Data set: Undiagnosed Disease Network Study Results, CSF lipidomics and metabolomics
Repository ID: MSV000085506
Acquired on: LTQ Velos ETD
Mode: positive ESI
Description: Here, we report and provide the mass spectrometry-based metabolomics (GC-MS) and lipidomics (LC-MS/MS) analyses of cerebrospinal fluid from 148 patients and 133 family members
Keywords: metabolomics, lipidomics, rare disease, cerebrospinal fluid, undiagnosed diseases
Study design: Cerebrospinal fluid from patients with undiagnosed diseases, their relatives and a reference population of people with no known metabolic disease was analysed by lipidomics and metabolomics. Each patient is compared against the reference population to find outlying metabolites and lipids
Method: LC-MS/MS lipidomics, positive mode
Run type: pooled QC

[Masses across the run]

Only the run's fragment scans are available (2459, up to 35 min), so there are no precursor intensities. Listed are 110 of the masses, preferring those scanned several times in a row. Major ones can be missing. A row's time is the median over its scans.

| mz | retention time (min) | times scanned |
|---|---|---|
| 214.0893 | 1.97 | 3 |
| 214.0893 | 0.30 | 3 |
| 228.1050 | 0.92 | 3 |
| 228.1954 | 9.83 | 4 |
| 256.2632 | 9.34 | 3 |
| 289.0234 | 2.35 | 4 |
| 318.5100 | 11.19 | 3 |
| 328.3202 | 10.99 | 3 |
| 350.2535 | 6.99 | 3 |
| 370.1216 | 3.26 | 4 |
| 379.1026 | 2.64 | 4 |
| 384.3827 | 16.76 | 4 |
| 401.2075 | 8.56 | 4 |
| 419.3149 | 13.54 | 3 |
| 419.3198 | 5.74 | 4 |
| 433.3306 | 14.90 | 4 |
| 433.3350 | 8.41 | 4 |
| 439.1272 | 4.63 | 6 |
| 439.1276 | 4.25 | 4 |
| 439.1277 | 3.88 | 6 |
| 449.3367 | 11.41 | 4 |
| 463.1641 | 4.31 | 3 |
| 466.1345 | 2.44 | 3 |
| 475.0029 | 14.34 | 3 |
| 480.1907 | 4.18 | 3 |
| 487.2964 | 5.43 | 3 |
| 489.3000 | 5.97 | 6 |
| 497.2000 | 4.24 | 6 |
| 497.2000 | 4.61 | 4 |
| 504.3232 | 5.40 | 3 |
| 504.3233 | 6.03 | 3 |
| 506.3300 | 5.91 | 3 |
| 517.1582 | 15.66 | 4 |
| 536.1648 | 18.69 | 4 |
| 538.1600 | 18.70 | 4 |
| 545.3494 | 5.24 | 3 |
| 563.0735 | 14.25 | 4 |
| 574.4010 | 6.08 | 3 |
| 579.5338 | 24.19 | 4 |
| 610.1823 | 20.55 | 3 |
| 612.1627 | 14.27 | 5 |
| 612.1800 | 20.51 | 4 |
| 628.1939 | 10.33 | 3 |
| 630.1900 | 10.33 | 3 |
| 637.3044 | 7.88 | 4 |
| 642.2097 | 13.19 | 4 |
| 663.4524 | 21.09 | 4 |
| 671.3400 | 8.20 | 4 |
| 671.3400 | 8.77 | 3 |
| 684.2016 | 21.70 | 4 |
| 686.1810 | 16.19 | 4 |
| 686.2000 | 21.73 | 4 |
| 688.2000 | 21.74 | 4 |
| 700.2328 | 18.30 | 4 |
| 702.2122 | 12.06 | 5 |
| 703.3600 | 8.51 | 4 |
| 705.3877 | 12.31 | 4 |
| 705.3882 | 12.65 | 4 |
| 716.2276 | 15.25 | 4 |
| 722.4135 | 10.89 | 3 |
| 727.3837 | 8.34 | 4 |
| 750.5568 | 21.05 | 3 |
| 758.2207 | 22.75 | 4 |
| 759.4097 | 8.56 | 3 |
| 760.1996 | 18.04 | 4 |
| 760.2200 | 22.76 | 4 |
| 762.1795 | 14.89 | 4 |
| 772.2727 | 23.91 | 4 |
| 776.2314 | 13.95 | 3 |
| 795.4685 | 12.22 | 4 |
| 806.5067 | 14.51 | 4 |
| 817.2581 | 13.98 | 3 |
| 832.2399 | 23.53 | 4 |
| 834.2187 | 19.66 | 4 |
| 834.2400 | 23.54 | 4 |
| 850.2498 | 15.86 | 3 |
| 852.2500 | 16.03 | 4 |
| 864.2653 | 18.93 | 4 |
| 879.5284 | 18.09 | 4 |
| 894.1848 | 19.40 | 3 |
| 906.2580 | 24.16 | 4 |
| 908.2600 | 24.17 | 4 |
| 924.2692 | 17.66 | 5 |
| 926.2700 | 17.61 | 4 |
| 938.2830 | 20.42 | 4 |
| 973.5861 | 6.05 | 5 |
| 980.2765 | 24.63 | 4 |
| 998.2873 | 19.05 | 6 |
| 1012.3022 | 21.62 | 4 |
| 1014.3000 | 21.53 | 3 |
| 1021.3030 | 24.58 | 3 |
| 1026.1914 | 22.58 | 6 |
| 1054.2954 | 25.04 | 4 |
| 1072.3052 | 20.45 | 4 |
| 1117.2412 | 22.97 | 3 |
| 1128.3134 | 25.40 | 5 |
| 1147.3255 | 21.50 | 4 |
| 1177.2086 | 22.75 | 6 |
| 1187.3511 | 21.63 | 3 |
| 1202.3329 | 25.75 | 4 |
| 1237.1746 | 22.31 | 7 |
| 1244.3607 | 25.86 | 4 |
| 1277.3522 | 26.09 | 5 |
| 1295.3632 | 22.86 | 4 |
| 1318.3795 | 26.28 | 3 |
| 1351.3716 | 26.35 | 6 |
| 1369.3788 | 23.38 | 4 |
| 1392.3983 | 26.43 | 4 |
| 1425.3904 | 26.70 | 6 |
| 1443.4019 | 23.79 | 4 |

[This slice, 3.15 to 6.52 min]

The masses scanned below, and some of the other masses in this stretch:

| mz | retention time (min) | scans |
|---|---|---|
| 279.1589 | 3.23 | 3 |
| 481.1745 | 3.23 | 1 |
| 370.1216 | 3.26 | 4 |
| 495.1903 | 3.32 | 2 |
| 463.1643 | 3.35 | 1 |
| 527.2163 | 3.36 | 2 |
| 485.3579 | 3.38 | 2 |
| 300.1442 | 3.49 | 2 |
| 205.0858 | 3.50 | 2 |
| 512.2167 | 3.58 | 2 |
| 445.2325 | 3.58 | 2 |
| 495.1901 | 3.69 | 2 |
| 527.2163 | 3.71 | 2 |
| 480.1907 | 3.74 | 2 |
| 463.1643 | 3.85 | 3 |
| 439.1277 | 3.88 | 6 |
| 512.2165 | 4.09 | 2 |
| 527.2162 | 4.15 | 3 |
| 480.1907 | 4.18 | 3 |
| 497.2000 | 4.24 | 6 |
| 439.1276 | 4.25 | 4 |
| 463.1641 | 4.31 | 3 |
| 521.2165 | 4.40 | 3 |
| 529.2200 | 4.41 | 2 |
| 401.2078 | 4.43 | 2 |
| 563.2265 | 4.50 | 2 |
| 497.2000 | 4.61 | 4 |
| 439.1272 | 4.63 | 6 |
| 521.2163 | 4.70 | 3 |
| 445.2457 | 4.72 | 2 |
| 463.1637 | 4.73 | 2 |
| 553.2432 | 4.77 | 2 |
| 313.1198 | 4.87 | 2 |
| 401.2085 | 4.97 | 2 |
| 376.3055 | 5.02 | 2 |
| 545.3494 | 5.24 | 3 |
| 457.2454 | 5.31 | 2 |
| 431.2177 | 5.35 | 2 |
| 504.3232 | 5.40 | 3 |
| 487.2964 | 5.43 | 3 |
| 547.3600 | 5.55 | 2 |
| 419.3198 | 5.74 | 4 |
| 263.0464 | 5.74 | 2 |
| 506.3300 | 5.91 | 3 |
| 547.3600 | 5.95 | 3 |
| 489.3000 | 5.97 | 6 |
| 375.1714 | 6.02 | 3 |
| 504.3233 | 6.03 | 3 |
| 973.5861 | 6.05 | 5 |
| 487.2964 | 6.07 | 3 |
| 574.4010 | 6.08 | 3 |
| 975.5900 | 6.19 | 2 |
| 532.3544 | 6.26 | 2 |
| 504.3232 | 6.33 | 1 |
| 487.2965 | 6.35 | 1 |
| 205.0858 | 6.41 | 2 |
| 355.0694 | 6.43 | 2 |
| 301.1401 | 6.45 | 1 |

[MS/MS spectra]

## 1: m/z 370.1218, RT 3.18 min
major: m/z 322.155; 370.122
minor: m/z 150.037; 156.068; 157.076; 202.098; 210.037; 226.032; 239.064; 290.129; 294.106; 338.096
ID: Candidate ion formulas, none certain: C19H20N3O3S+, score 0.84. If right, neutral C19H19N3O3S, [M+H]+. Under C19H20N3O3S+: fragments: 338.096 C18H16N3O2S+, 322.155 C19H20N3O2+, 294.106 C17H16N3S+, 290.129 C18H16N3O+, 210.037 C13H8NS+.

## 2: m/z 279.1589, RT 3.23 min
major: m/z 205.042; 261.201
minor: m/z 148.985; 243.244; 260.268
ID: Composition C16H23O4+; not identified further. A better scan would help confirm this. Some main peaks are unassigned, so the spectrum may be mixed.

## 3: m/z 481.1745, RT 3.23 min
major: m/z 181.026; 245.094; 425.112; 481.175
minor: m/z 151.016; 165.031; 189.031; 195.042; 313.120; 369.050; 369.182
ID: Losses from the precursor: C4H8 to 425.112. Candidate ion formulas, none certain: C20H35O9P2+, score 0.43; C25H31NaO6P+, score 0.18.

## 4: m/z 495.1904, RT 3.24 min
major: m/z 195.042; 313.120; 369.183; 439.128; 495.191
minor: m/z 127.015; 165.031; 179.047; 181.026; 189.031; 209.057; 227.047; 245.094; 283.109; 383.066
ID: Losses from the precursor: C4H8 to 439.128. Candidate ion formulas, none certain: C21H37O9P2+, score 0.79. If right, neutral C21H36O9P2, [M+H]+. Under C21H37O9P2+: assigned ions: 439.128 C17H29O9P2+, 383.066 C13H21O9P2+, 369.183 C19H30O5P+, 313.120 C15H22O5P+, 283.109 C14H20O4P+, 245.094 C11H18O4P+, 209.057 C7H14O5P+, 195.042 C6H12O5P+, 181.026 C5H10O5P+, 179.047 C6H12O4P+, 165.031 C5H10O4P+, 127.015 C2H8O4P+.

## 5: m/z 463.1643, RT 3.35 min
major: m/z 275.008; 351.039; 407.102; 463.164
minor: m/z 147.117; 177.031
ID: Losses from the precursor: C4H8 to 407.102. Candidate ion formulas, none certain: C20H33O8P2+, score 0.22.

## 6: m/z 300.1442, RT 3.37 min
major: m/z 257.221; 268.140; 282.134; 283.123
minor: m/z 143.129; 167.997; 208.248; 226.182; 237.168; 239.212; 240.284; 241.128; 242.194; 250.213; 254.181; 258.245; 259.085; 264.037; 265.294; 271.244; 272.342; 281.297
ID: Losses from the precursor: H2O to 282.134. Small ions: 143.129 C6H15N4+.

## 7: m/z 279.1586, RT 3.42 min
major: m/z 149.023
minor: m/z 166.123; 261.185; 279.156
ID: Ion C16H23O4+, likely [M+H]+ of C16H22O4; structure open.
Peak formulas, by exact mass: 149.023 C8H5O3+; 279.156 C16H23O4+ (precursor)
Structure candidates for C16H22O4 [M+H]+, most likely first: 0.23 Dibutyl phthalate, CCCCOC(=O)c1ccccc1C(=O)OCCCC; 0.10 Diisobutyl phthalate, CC(C)COC(=O)c1ccccc1C(=O)OCC(C)C; 0.06 Octyl hydrogen phthalate, CCCCCCCCOC(=O)c1ccccc1C(=O)O; 0.61 something else

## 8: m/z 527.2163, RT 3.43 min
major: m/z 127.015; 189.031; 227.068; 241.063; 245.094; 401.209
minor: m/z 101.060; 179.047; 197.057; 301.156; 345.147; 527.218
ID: Ion C22H41O10P2+, likely [M+H]+ of C22H40O10P2; structure open.
Peak formulas, by exact mass: 101.060 C5H9O2+; 127.015 C2H8O4P+; 179.047 C6H12O4P+; 189.031 C7H10O4P+; 197.057 C6H14O5P+; 227.068 C7H16O6P+; 241.063 C11H14O4P+; 245.094 C11H18O4P+; 401.209 C20H34O6P+; 527.218 C22H41O10P2+ (precursor)
Structure candidates for C22H40O10P2 [M+H]+, most likely first: 0.14 COP(=O)(OC)OCC(CO)(CO)COP(=O)(OC)Oc1ccc(C(C)(C)C)cc1C(C)(C)C (in silico); 0.86 something else

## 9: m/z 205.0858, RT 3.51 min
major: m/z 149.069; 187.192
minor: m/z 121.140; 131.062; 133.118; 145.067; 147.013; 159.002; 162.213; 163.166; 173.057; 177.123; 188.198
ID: Ion formula probably C12H13O3+. A better scan would help confirm this. Some main peaks are unassigned, so the spectrum may be mixed.

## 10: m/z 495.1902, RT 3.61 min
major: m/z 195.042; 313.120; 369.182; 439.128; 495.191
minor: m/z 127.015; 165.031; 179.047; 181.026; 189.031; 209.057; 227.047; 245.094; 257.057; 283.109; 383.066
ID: Losses from the precursor: C4H8 to 439.128. Candidate ion formulas, none certain: C21H37O9P2+, score 0.82. If right, neutral C21H36O9P2, [M+H]+. Under C21H37O9P2+: assigned ions: 439.128 C17H29O9P2+, 383.066 C13H21O9P2+, 369.182 C19H30O5P+, 313.120 C15H22O5P+, 283.109 C14H20O4P+, 245.094 C11H18O4P+, 209.057 C7H14O5P+, 195.042 C6H12O5P+, 181.026 C5H10O5P+, 179.047 C6H12O4P+, 165.031 C5H10O4P+, 127.015 C2H8O4P+.

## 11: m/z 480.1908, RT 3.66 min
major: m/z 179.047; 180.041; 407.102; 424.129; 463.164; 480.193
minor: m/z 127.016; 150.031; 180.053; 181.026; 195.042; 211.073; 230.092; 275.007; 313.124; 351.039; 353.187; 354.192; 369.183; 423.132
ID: Losses from the precursor: NH3 to 463.164, C4H8 to 424.129.

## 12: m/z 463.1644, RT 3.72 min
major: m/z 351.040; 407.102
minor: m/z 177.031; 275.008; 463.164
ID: Losses from the precursor: C4H8 to 407.102. Candidate ion formulas, none certain: C20H33O8P2+, score 0.17.

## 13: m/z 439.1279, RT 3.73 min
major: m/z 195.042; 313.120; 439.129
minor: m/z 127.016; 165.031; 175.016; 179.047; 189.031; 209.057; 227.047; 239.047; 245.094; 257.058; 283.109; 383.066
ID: Candidate ion formulas, none certain: C17H29O9P2+, score 0.40; C22H25NaO6P+, score 0.23.

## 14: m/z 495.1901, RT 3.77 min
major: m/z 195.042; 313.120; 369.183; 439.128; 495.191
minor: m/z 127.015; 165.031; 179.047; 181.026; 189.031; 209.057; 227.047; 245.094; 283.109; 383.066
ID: Losses from the precursor: C4H8 to 439.128. Candidate ion formulas, none certain: C21H37O9P2+, score 0.82. If right, neutral C21H36O9P2, [M+H]+. Under C21H37O9P2+: assigned product ions: 439.128 C17H29O9P2+, 383.066 C13H21O9P2+, 369.183 C19H30O5P+, 313.120 C15H22O5P+, 283.109 C14H20O4P+, 245.094 C11H18O4P+, 209.057 C7H14O5P+, 195.042 C6H12O5P+, 181.026 C5H10O5P+, 179.047 C6H12O4P+, 165.031 C5H10O4P+, 127.015 C2H8O4P+.

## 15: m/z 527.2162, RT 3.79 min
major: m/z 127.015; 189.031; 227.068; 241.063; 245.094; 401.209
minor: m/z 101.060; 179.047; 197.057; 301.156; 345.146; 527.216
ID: Ion C22H41O10P2+, likely [M+H]+ of C22H40O10P2; structure open.
Peak formulas, by exact mass: 101.060 C5H9O2+; 127.015 C2H8O4P+; 179.047 C6H12O4P+; 189.031 C7H10O4P+; 197.057 C6H14O5P+; 227.068 C7H16O6P+; 241.063 C11H14O4P+; 245.094 C11H18O4P+; 401.209 C20H34O6P+; 527.216 C22H41O10P2+ (precursor)
Structure candidates for C22H40O10P2 [M+H]+, most likely first: 0.14 COP(=O)(OC)OCC(CO)(CO)COP(=O)(OC)Oc1ccc(C(C)(C)C)cc1C(C)(C)C (in silico); 0.86 something else

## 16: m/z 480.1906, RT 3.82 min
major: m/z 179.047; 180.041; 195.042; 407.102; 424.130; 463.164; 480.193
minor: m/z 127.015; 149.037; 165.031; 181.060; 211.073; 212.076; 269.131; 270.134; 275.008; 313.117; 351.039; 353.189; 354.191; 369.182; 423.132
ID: Losses from the precursor: NH3 to 463.164, C4H8 to 424.130.

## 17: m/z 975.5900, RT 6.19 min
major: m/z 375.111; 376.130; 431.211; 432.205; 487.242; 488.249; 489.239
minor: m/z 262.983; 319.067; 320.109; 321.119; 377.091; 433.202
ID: Ion formula probably C58H87O8P2+. The selected precursor is its M+2 isotope peak.

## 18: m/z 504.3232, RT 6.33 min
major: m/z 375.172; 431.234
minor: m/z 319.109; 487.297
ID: Ion formula probably C29H47NO4P+.
Peak formulas, by exact mass: 319.109 C17H20O4P+; 375.172 C21H28O4P+; 431.234 C25H36O4P+ (C4H11N lost); 487.297 C29H44O4P+ (NH3 lost)
Structure candidates for C29H43O4P [M+NH4]+, most likely first: 0.47 CC(C)(C)c1cc2c(c(C(C)(C)C)c1)OP(=O)(O)Oc1c(cc(C(C)(C)C)cc1C(C)(C)C)C2; 0.53 something else

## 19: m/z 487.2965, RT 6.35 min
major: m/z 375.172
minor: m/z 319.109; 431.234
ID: [M+H]+ of C29H43O4P; best candidate, uncertain: CC(C)(C)c1cc2c(c(C(C)(C)C)c1)OP(=O)(O)Oc1c(cc(C(C)(C)C)cc1C(C)(C)C)C2.
Peak formulas, by exact mass: 319.109 C17H20O4P+; 375.172 C21H28O4P+; 431.234 C25H36O4P+ (C4H8 lost)
Structure candidates for C29H43O4P [M+H]+, most likely first: 0.54 CC(C)(C)c1cc2c(c(C(C)(C)C)c1)OP(=O)(O)Oc1c(cc(C(C)(C)C)cc1C(C)(C)C)C2; 0.04 CC(C)(C)c1ccc2c(C(C)(C)C)c1Cc1c(C(C)(C)C)ccc(c1C(C)(C)C)OP(=O)(O)O2; 0.04 COP1(=O)Oc2c(cc(C(C)(C)C)cc2C(C)(C)C)-c2cc(C(C)(C)C)cc(C(C)(C)C)c2O1; 0.04 CC(C)(C)c1cc2c(c(C(C)(C)C)c1)Cc1c(cc(C(C)(C)C)cc1C(C)(C)C)OP(=O)(O)O2; 0.34 something else

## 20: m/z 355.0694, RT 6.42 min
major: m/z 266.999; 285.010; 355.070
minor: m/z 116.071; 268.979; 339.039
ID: Reads as siloxane background ion.

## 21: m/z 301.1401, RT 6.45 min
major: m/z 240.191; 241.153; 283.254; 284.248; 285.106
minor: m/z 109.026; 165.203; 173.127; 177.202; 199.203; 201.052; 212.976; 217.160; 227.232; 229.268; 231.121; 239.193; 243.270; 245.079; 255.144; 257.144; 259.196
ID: Composition C16H22NaO4+; not identified further. Another ion of the same compound would help confirm this.

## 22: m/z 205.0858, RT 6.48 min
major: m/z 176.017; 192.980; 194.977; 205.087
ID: Ion formula probably C12H13O3+. A better scan would help confirm this.

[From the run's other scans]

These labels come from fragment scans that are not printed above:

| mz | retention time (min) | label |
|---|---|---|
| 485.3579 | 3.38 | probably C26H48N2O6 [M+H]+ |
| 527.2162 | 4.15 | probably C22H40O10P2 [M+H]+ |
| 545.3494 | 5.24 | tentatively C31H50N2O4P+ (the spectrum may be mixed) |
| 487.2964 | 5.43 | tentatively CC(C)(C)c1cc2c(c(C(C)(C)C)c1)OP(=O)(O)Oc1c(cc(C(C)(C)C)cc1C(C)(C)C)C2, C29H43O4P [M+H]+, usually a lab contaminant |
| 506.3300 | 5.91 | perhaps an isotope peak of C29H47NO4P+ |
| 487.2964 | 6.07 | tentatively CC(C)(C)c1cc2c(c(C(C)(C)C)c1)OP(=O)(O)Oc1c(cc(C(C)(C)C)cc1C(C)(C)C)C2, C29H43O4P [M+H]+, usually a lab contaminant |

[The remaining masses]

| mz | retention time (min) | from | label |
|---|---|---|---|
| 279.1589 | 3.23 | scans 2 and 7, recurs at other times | probably C16H22O4 [M+H]+ (perhaps background, or a peak's tail) |
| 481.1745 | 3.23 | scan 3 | not assigned |
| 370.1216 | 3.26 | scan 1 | not assigned |
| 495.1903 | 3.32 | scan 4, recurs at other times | not assigned (perhaps background, or a peak's tail) |
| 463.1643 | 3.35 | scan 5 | not assigned |
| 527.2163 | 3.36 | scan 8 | probably C22H40O10P2 [M+H]+ |
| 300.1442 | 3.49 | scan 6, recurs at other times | not assigned (perhaps background, or a peak's tail) |
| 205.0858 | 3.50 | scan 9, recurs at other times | tentatively C12H13O3+ (the spectrum may be mixed) (perhaps background, or a peak's tail) |
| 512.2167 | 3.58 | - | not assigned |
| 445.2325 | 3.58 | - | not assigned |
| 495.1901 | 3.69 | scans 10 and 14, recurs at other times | not assigned (perhaps background, or a peak's tail) |
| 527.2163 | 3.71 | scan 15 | probably C22H40O10P2 [M+H]+ |
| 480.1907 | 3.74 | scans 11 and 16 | not assigned |
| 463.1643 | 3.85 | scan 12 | not assigned |
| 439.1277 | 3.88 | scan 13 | not assigned |
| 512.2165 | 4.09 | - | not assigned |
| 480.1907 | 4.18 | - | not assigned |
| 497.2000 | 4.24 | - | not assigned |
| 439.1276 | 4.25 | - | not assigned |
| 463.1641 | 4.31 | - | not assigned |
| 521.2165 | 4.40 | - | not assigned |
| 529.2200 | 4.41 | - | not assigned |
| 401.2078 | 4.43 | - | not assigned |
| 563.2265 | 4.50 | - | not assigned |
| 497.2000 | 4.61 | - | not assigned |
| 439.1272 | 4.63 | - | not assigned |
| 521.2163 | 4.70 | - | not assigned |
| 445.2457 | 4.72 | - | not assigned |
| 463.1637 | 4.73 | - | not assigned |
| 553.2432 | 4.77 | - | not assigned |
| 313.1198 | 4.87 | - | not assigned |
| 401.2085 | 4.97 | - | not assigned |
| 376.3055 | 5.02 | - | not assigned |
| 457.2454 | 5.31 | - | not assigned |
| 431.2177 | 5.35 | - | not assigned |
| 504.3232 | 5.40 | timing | probably [M+NH4]+ of the molecule that gives 487.2964 (C29H43O4P), usually a lab contaminant |
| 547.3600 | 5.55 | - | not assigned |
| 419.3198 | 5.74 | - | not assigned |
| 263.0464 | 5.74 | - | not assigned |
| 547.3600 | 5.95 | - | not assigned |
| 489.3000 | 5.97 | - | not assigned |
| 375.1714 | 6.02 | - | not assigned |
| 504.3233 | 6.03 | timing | probably [M+NH4]+ of the molecule that gives 487.2964 (C29H43O4P), usually a lab contaminant |
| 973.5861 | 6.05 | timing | probably [2M+H]+ of the molecule that gives 487.2964 (C29H43O4P), usually a lab contaminant |
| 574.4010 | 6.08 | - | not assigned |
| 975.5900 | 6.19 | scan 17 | perhaps an isotope peak of C58H87O8P2+ |
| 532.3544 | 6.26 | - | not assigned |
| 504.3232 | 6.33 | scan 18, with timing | probably [M+NH4]+ of the molecule that gives 487.2965 (C29H43O4P), usually a lab contaminant |
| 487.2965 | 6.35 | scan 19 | tentatively CC(C)(C)c1cc2c(c(C(C)(C)C)c1)OP(=O)(O)Oc1c(cc(C(C)(C)C)cc1C(C)(C)C)C2, C29H43O4P [M+H]+, usually a lab contaminant |
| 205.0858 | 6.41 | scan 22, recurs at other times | tentatively C12H13O3+ (perhaps background, or a peak's tail) |
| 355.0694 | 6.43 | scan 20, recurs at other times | probably a siloxane background ion (perhaps background, or a peak's tail) |
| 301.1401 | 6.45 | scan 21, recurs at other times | probably C16H22NaO4+ (perhaps background, or a peak's tail) |

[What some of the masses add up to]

- At 5.43 min, 2 masses probably come from one molecule, tentatively CC(C)(C)c1cc2c(c(C(C)(C)C)c1)OP(=O)(O)Oc1c(cc(C(C)(C)C)cc1C(C)(C)C)C2 (C29H43O4P), usually a lab contaminant: 487.2964 [M+H]+ and 504.3232 [M+NH4]+.
- At 6.07 min, 3 masses probably come from one molecule, tentatively CC(C)(C)c1cc2c(c(C(C)(C)C)c1)OP(=O)(O)Oc1c(cc(C(C)(C)C)cc1C(C)(C)C)C2 (C29H43O4P), usually a lab contaminant: 487.2964 [M+H]+, 504.3233 [M+NH4]+ and 973.5861 [2M+H]+.
- At 6.35 min, 2 masses probably come from one molecule, tentatively CC(C)(C)c1cc2c(c(C(C)(C)C)c1)OP(=O)(O)Oc1c(cc(C(C)(C)C)cc1C(C)(C)C)C2 (C29H43O4P), usually a lab contaminant: 487.2965 [M+H]+ and 504.3232 [M+NH4]+.